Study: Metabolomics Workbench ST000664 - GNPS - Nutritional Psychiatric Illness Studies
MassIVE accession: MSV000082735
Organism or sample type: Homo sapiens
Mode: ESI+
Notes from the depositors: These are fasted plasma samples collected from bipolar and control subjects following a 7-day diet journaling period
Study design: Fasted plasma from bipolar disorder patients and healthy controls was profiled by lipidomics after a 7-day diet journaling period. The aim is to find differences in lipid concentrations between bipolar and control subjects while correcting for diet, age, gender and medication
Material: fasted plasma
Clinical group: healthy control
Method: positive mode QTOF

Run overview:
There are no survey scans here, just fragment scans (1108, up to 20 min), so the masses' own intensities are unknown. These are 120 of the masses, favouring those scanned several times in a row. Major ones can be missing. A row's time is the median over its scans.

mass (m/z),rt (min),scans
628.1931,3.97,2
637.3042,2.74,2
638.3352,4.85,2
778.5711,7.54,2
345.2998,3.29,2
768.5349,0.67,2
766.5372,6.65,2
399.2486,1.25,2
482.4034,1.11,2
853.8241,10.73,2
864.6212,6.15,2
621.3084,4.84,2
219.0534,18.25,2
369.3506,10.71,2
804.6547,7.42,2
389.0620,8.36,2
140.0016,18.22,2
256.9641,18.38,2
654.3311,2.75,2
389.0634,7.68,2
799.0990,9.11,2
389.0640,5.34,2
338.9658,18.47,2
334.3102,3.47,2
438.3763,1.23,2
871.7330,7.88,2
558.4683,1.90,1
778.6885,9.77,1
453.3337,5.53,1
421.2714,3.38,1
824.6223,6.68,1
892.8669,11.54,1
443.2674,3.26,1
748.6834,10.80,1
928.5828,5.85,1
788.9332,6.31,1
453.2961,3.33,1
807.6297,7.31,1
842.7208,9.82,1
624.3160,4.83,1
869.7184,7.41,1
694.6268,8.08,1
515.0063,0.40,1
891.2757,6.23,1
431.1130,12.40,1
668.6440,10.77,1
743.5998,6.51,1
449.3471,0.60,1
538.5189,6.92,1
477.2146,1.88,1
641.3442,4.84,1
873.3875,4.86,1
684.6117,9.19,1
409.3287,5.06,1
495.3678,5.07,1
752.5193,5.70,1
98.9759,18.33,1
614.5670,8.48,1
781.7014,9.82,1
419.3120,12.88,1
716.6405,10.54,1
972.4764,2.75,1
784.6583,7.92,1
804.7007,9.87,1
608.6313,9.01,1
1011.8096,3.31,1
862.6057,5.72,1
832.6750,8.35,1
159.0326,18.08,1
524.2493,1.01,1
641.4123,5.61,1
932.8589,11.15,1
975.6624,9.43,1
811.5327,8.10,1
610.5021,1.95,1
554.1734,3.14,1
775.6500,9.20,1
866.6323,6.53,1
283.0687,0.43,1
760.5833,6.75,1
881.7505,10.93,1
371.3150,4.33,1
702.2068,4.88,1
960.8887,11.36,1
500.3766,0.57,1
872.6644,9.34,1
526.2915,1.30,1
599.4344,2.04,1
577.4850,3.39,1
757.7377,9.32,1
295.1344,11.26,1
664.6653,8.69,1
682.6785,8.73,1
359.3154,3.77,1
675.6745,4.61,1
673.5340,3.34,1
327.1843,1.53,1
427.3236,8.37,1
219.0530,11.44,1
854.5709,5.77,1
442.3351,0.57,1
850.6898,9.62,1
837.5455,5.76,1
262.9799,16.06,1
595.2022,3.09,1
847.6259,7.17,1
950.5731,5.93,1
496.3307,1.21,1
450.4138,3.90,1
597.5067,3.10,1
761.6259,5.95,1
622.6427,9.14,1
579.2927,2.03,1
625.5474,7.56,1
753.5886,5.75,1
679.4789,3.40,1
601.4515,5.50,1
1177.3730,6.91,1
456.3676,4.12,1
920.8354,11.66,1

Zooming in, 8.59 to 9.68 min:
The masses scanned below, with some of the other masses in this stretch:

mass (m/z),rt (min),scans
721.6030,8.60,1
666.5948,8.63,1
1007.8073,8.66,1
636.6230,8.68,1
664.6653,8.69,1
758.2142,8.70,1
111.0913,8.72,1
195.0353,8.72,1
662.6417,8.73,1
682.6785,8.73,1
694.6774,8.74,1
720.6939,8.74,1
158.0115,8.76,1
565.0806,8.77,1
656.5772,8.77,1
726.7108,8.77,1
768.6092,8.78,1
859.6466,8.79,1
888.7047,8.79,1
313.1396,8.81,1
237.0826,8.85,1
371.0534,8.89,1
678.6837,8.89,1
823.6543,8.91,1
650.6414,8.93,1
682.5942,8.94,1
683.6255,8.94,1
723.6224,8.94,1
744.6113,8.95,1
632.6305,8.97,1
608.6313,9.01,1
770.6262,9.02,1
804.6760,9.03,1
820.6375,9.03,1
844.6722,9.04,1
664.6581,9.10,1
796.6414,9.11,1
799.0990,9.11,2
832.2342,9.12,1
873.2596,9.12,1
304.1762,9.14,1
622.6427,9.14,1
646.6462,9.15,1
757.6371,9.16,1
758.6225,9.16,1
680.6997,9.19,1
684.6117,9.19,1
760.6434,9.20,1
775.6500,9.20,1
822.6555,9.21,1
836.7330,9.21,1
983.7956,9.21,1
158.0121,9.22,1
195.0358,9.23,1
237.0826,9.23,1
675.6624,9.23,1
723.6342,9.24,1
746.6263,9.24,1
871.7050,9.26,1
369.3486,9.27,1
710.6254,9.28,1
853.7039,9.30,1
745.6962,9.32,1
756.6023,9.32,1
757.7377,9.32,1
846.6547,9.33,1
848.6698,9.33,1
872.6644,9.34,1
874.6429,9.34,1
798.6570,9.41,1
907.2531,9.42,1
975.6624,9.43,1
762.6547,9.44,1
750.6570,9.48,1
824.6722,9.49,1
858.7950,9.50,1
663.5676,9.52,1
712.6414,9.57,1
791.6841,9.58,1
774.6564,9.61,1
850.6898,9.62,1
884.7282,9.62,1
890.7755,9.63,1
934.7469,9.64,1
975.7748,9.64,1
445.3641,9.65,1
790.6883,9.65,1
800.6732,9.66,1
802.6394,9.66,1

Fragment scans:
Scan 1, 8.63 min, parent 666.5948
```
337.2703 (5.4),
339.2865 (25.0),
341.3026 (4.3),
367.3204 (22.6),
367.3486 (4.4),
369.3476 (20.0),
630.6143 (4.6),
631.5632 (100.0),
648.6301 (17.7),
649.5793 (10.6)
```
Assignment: Tentative composition C41H80NO5+.
Peak formulas, by exact mass: m/z 367.3204 C23H43O3+; m/z 631.5632 C41H75O4+; m/z 649.5793 C41H77O5+

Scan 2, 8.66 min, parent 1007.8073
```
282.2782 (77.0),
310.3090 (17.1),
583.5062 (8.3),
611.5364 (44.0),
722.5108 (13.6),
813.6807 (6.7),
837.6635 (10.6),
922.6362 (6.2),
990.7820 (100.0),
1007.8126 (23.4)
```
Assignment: Tentative composition C59H112N2O8P+.
Structure candidates for C59H108NO8P [M+NH4]+, most likely first: CCCCCC=CCC=CCC=CCC=CCCCC(=O)OC(COC=CCCCCCCCCCCCCCCCC)COP(=O)(O)OCCNC(=O)CCCCCCCCCCCCCCC (27%); CCC=CCC=CCC=CCC=CCC=CCCCCCCCCCCCCCCCCCCCCCC(=O)OCC(O)COP(=O)(O)OCCNC(=O)CCCCCCCCCCCCCCC (7%); other (66%)
Peak formulas, by exact mass: m/z 282.2782 C18H36NO+; m/z 310.3090 C20H40NO+; m/z 722.5108 C41H73NO7P+; m/z 813.6807 C47H94N2O6P+; m/z 837.6635 C49H92NO7P+•; m/z 990.7820 C59H109NO8P+; m/z 1007.8126 C59H112N2O8P+ precursor

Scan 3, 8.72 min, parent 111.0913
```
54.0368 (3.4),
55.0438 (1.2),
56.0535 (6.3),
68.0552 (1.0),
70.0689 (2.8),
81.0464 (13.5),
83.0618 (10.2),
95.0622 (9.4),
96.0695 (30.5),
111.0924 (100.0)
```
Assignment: Tentative composition C6H11N2+. The call may need more than this one scan.

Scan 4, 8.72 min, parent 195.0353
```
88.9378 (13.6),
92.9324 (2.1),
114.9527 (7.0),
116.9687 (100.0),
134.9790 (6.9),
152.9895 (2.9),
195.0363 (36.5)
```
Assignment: Reads as inorganic or metal-containing ion.

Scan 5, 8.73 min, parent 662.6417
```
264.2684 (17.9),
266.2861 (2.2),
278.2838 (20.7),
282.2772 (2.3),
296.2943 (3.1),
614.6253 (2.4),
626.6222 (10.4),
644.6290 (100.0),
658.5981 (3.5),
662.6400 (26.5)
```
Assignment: The ion is C43H84NO3+.

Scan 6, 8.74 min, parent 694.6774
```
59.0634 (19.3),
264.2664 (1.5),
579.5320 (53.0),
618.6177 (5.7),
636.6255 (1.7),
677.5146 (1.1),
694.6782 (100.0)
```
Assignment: Reads as inorganic or metal-containing ion.

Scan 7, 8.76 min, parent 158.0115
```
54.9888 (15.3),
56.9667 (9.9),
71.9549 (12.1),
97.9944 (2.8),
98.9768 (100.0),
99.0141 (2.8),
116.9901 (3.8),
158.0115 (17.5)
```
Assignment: Reads as inorganic or metal-containing ion.

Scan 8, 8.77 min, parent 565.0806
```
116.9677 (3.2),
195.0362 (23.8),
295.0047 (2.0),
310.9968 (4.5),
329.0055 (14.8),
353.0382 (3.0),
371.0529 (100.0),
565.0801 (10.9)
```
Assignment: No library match. Tentative formulas, best first: C27H22N2O8PS+ 0.09.

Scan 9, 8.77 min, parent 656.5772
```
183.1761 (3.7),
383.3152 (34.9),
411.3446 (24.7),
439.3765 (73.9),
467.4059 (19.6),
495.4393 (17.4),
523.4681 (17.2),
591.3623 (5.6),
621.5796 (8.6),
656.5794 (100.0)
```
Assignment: triacylglycerol; TG 36:0; C39H74O6; [M+NH4]+. Sum composition; the individual chains are not resolved.
Peak formulas, by exact mass: m/z 383.3152 C23H43O4+; m/z 411.3446 C25H47O4+; m/z 439.3765 C27H51O4+; m/z 495.4393 C31H59O4+; m/z 656.5794 C39H78NO6+ precursor

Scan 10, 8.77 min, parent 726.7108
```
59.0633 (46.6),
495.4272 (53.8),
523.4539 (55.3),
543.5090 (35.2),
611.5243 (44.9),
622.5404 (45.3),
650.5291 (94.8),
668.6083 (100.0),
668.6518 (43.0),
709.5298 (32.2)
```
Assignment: Tentative composition C49H92NO2+.

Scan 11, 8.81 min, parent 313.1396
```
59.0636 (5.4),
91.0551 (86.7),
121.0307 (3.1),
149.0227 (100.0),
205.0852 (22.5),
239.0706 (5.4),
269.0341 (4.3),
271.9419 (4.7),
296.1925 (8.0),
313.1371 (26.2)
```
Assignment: Likely Benzyl butyl phthalate, CCCCOC(=O)c1ccccc1C(=O)OCc1ccccc1 or a close isomer (C19H20O4, [M+H]+). Likely class: Benzene and substituted derivatives.
Structure candidates for C19H20O4 [M+H]+, most likely first: Benzyl butyl phthalate, CCCCOC(=O)c1ccccc1C(=O)OCc1ccccc1 (44%); other (56%)
Peak formulas, by exact mass: m/z 91.0551 C7H7+; m/z 149.0227 C8H5O3+; m/z 205.0852 C12H13O3+; m/z 239.0706 C15H11O3+

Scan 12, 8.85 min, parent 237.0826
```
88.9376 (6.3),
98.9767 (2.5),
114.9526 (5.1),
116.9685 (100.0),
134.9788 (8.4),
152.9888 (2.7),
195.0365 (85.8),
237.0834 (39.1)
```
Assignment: Reads as inorganic or metal-containing ion.

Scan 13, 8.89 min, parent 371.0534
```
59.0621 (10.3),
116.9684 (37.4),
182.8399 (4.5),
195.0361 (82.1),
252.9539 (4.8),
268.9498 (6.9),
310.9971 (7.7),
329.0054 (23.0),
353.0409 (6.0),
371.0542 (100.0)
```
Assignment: Reads as metal adduct ion.

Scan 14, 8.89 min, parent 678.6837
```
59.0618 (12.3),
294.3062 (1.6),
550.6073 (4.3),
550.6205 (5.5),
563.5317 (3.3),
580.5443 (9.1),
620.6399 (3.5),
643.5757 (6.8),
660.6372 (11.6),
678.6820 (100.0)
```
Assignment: Reads as inorganic or metal-containing ion. A better scan would help confirm this.

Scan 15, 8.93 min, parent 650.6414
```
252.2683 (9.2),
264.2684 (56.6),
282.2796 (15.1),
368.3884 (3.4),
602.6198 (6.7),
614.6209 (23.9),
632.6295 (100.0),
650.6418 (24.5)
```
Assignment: Cer 18:1;O2/24:0, C42H83NO3, [M+H]+; ceramide by its class-specific fragments. Double-bond positions are not determined.
Peak formulas, by exact mass: m/z 252.2683 C17H34N+; m/z 264.2684 C18H34N+; m/z 282.2796 C18H36NO+; m/z 602.6198 C41H80NO+; m/z 614.6209 C42H80NO+; m/z 650.6418 C42H84NO3+ precursor

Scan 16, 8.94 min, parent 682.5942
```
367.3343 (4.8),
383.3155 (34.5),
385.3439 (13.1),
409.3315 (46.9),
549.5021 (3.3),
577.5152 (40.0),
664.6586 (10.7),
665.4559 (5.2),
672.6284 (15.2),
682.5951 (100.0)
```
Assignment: Level 3: TG 38:1 | C41H76O6 | [M+NH4]+. Sum composition; the individual chains are not resolved.
Peak formulas, by exact mass: m/z 367.3343 C27H43+; m/z 383.3155 C23H43O4+; m/z 409.3315 C25H45O4+; m/z 549.5021 C39H65O+; m/z 577.5152 C37H69O4+; m/z 682.5951 C41H80NO6+ precursor

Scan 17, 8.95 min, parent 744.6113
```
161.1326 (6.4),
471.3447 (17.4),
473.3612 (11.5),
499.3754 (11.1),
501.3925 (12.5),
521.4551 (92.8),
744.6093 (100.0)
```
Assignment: Tentative composition C46H82NO6+.
Peak formulas, by exact mass: m/z 161.1326 C12H17+; m/z 471.3447 C30H47O4+; m/z 473.3612 C30H49O4+; m/z 499.3754 C32H51O4+; m/z 501.3925 C32H53O4+; m/z 521.4551 C33H61O4+; m/z 744.6093 C46H82NO6+ precursor

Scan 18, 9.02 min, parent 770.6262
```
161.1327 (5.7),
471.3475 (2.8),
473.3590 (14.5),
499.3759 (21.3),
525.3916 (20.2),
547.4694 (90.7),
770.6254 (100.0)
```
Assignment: Tentative composition C48H84NO6+.
Peak formulas, by exact mass: m/z 161.1327 C12H17+; m/z 499.3759 C32H51O4+; m/z 525.3916 C34H53O4+; m/z 547.4694 C35H63O4+; m/z 770.6254 C48H84NO6+ precursor

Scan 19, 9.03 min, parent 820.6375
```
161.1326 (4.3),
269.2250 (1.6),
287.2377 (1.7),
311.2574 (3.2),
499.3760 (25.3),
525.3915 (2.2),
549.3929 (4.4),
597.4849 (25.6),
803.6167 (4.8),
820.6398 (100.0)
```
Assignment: Tentative composition C52H86NO6+.
Peak formulas, by exact mass: m/z 161.1326 C12H17+; m/z 269.2250 C20H29+; m/z 287.2377 C20H31O+; m/z 311.2574 C19H35O3+; m/z 499.3760 C32H51O4+; m/z 525.3915 C34H53O4+; m/z 549.3929 C36H53O4+; m/z 597.4849 C39H65O4+; m/z 803.6167 C52H83O6+; m/z 820.6398 C52H86NO6+ precursor

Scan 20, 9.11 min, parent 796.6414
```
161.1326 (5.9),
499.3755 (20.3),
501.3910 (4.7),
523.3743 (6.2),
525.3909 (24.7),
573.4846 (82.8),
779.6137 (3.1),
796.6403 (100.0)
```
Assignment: Tentative composition C50H86NO6+.
Peak formulas, by exact mass: m/z 161.1326 C12H17+; m/z 499.3755 C32H51O4+; m/z 501.3910 C32H53O4+; m/z 525.3909 C34H53O4+; m/z 573.4846 C37H65O4+; m/z 796.6403 C50H86NO6+ precursor

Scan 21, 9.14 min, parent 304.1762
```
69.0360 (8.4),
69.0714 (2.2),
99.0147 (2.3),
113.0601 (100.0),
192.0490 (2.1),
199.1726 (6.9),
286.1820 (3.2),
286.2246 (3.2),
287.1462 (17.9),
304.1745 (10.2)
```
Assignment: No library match. Tentative formulas, best first: C14H26NO6+ 0.34.

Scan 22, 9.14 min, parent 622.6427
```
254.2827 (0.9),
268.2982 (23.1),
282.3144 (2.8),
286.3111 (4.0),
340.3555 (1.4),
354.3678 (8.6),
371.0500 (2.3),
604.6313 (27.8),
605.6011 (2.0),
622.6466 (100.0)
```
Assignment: Tentative composition C41H84NO2+. A better scan would help confirm this.

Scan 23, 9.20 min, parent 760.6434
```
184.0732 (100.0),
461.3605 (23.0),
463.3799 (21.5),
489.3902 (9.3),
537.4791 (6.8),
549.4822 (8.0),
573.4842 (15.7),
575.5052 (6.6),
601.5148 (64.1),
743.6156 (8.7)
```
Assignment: [M+NH4]+ of TG 44:4, C47H82O6 (rule-based lipid annotation). Only the total of carbons and double bonds is known.
Peak formulas, by exact mass: m/z 461.3605 C29H49O4+; m/z 463.3799 C29H51O4+; m/z 573.4842 C37H65O4+; m/z 575.5052 C37H67O4+; m/z 743.6156 C47H83O6+

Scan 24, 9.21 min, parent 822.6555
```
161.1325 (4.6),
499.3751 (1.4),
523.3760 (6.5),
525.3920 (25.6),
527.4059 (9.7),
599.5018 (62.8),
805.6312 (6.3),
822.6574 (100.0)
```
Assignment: Likely formula C52H84O6 ([M+NH4]+, ion C52H88NO6+).
Peak formulas, by exact mass: m/z 161.1325 C12H17+; m/z 523.3760 C34H51O4+; m/z 525.3920 C34H53O4+; m/z 599.5018 C39H67O4+; m/z 805.6312 C52H85O6+; m/z 822.6574 C52H88NO6+ precursor

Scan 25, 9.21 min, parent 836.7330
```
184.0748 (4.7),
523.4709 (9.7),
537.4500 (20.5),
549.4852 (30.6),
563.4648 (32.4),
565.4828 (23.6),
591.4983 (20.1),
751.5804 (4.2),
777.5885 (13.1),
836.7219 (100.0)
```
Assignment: Tentative composition C51H98NO7+.
Peak formulas, by exact mass: m/z 184.0748 C12H10NO+; m/z 523.4709 C33H63O4+; m/z 537.4500 C33H61O5+; m/z 549.4852 C35H65O4+; m/z 563.4648 C35H63O5+; m/z 565.4828 C35H65O5+; m/z 591.4983 C37H67O5+

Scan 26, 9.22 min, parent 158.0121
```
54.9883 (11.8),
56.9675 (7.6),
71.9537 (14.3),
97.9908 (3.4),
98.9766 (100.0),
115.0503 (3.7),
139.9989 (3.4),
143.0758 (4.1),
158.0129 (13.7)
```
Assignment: Reads as inorganic or metal-containing ion.

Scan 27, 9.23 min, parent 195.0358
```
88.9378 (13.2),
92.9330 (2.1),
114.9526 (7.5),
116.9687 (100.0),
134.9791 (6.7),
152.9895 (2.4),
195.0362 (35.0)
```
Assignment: Reads as inorganic or metal-containing ion.

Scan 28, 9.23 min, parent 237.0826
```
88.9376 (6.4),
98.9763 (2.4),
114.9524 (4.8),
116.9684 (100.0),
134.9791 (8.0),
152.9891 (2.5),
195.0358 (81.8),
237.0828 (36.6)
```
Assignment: Reads as inorganic or metal-containing ion.

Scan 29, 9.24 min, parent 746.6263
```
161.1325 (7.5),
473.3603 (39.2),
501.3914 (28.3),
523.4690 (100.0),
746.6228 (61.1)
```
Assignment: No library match. Tentative formulas, best first: C46H84NO6+ 0.65. Assuming C46H84NO6+: peaks explained: 523.4690 C33H63O4+, 501.3914 C32H53O4+, 473.3603 C30H49O4+, 161.1325 C12H17+.

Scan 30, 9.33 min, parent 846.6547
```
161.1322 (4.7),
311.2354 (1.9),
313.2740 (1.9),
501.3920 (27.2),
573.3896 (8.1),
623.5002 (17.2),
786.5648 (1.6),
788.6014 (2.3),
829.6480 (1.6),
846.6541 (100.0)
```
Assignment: Tentative composition C52H89NNaO6+. This ion alone may not settle the call.
Peak formulas, by exact mass: m/z 161.1322 C12H17+; m/z 313.2740 C19H37O3+; m/z 573.3896 C36H54NaO4+; m/z 846.6541 C52H89NNaO6+ precursor

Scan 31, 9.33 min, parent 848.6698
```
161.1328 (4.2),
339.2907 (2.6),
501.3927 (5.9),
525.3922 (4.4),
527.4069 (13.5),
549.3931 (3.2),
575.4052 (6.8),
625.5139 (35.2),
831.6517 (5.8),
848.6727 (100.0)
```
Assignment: Tentative composition C54H90NO6+. A better scan would help confirm this.

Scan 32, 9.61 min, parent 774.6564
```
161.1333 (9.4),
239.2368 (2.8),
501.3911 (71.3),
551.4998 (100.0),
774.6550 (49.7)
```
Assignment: Likely formula C48H84O6 ([M+NH4]+, ion C48H88NO6+).
Peak formulas, by exact mass: m/z 161.1333 C12H17+; m/z 501.3911 C32H53O4+; m/z 551.4998 C35H67O4+; m/z 774.6550 C48H88NO6+ precursor

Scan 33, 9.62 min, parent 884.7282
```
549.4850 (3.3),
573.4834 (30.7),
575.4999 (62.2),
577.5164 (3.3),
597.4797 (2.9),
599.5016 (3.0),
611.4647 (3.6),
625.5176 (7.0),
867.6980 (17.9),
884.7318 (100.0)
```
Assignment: Tentative composition C55H98NO7+.
Peak formulas, by exact mass: m/z 549.4850 C35H65O4+; m/z 575.4999 C37H67O4+; m/z 577.5164 C37H69O4+; m/z 599.5016 C39H67O4+; m/z 611.4647 C39H63O5+; m/z 625.5176 C41H69O4+; m/z 884.7318 C55H98NO7+ precursor

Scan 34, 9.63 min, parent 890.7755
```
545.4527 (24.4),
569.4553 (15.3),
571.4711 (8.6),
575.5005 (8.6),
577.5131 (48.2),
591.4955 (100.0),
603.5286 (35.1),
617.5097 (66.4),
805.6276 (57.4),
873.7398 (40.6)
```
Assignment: The ion is C55H104NO7+. A better scan would help confirm this.

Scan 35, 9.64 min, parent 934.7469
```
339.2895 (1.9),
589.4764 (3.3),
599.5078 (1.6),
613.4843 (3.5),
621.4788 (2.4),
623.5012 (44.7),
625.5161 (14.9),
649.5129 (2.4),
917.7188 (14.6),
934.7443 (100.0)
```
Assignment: Likely formula C59H96O7 ([M+NH4]+, ion C59H100NO7+). Likely class: Glycerolipids.
Peak formulas, by exact mass: m/z 339.2895 C21H39O3+; m/z 613.4843 C39H65O5+; m/z 623.5012 C41H67O4+; m/z 625.5161 C41H69O4+; m/z 917.7188 C59H97O7+; m/z 934.7443 C59H100NO7+ precursor

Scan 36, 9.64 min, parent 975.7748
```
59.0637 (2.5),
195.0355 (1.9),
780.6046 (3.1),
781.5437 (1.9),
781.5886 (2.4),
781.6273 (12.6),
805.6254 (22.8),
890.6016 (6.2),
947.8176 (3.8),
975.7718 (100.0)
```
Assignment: Tentative composition C61H103N2O7+. This ion alone may not settle the call.
Peak formulas, by exact mass: m/z 780.6046 C48H80N2O6+•; m/z 781.5886 C48H79NO7+•; m/z 781.6273 C49H83NO6+•; m/z 805.6254 C51H83NO6+•; m/z 975.7718 C61H103N2O7+ precursor

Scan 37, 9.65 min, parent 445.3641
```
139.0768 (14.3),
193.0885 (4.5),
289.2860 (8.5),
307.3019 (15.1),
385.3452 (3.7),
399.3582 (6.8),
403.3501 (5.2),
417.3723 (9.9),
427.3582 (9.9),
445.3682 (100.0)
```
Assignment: Tentative composition C29H49O3+. A better scan would help confirm this.

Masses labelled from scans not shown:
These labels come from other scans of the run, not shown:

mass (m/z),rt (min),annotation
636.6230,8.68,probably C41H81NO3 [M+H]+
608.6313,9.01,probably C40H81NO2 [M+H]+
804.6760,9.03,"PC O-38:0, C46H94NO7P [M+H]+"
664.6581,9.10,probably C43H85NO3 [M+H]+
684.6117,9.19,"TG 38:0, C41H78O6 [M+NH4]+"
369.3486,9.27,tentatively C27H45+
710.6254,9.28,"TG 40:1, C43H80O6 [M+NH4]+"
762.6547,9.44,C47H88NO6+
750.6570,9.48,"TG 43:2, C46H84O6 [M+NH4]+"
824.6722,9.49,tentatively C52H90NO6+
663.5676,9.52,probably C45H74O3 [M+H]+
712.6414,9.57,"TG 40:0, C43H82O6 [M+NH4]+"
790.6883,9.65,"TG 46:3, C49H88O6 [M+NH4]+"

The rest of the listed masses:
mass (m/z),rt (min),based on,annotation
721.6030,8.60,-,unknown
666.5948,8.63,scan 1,tentatively C41H80NO5+
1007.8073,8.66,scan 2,tentatively C59H112N2O8P+
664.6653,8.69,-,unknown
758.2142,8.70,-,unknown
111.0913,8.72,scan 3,tentatively C6H11N2+
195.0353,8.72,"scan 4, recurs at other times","probably an inorganic or metal-containing ion (perhaps background, or a peak's tail)"
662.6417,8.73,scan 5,probably C43H84NO3+
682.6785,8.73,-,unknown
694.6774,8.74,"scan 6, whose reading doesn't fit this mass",unknown
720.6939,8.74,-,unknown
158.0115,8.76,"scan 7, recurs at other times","probably an inorganic or metal-containing ion (perhaps background, or a peak's tail)"
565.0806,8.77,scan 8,unknown
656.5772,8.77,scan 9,"TG 36:0, C39H74O6 [M+NH4]+"
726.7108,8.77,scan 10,tentatively C49H92NO2+
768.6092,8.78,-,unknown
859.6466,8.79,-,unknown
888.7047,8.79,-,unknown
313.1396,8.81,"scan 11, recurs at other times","likely Benzyl butyl phthalate or an isomer, C19H20O4 [M+H]+, usually a lab contaminant (perhaps background, or a peak's tail)"
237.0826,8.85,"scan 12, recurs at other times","probably an inorganic or metal-containing ion (perhaps background, or a peak's tail)"
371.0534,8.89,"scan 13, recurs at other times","probably a metal adduct ion (perhaps background, or a peak's tail)"
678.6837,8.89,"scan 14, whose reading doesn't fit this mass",unknown
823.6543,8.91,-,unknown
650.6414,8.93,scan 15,"Cer 18:1;O2/24:0, C42H83NO3 [M+H]+"
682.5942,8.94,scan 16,"TG 38:1, C41H76O6 [M+NH4]+"
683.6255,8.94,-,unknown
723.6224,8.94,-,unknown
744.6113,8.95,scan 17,tentatively C46H82NO6+
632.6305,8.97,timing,probably [M+H-H2O]+ of the molecule that gives 650.6414 (Cer 18:1;O2/24:0)
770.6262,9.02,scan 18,tentatively C48H84NO6+
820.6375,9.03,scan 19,tentatively C52H86NO6+
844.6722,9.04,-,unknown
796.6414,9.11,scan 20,tentatively C50H86NO6+
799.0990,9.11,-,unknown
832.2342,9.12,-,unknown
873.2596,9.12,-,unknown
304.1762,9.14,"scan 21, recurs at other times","unknown (perhaps background, or a peak's tail)"
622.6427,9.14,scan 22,tentatively C41H84NO2+
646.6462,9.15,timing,probably [M+H-H2O]+ of the molecule that gives 664.6581 (C43H85NO3)
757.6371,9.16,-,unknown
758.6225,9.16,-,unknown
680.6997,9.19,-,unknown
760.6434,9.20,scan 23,"TG 44:4, C47H82O6 [M+NH4]+"
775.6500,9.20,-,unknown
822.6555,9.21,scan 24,probably C52H84O6 [M+NH4]+
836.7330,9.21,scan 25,tentatively C51H98NO7+
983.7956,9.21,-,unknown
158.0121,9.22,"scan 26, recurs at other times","probably an inorganic or metal-containing ion (perhaps background, or a peak's tail)"
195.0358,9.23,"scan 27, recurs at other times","probably an inorganic or metal-containing ion (perhaps background, or a peak's tail)"
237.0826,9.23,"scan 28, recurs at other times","probably an inorganic or metal-containing ion (perhaps background, or a peak's tail)"
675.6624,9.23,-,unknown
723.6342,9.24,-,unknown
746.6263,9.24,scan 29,unknown
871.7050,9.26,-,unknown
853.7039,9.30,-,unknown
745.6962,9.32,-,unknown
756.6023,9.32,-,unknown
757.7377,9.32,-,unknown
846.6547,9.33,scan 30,tentatively C52H89NNaO6+
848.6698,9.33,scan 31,tentatively C54H90NO6+
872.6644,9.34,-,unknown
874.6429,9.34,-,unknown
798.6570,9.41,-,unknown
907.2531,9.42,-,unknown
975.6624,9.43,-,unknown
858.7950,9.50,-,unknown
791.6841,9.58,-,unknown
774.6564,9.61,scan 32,probably C48H84O6 [M+NH4]+
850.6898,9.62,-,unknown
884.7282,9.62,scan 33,tentatively C55H98NO7+
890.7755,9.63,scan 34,probably C55H104NO7+
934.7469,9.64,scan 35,probably C59H96O7 [M+NH4]+
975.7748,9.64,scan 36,tentatively C61H103N2O7+
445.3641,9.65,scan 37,tentatively C29H49O3+
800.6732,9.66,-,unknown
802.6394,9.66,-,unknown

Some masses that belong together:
- At 8.93 min, 2 masses probably come from one molecule, Cer 18:1;O2/24:0 (C42H83NO3): 650.6414 [M+H]+ and 632.6305 [M+H-H2O]+.
- At 9.10 min, 2 masses probably come from one molecule, C43H85NO3: 664.6581 [M+H]+ and 646.6462 [M+H-H2O]+.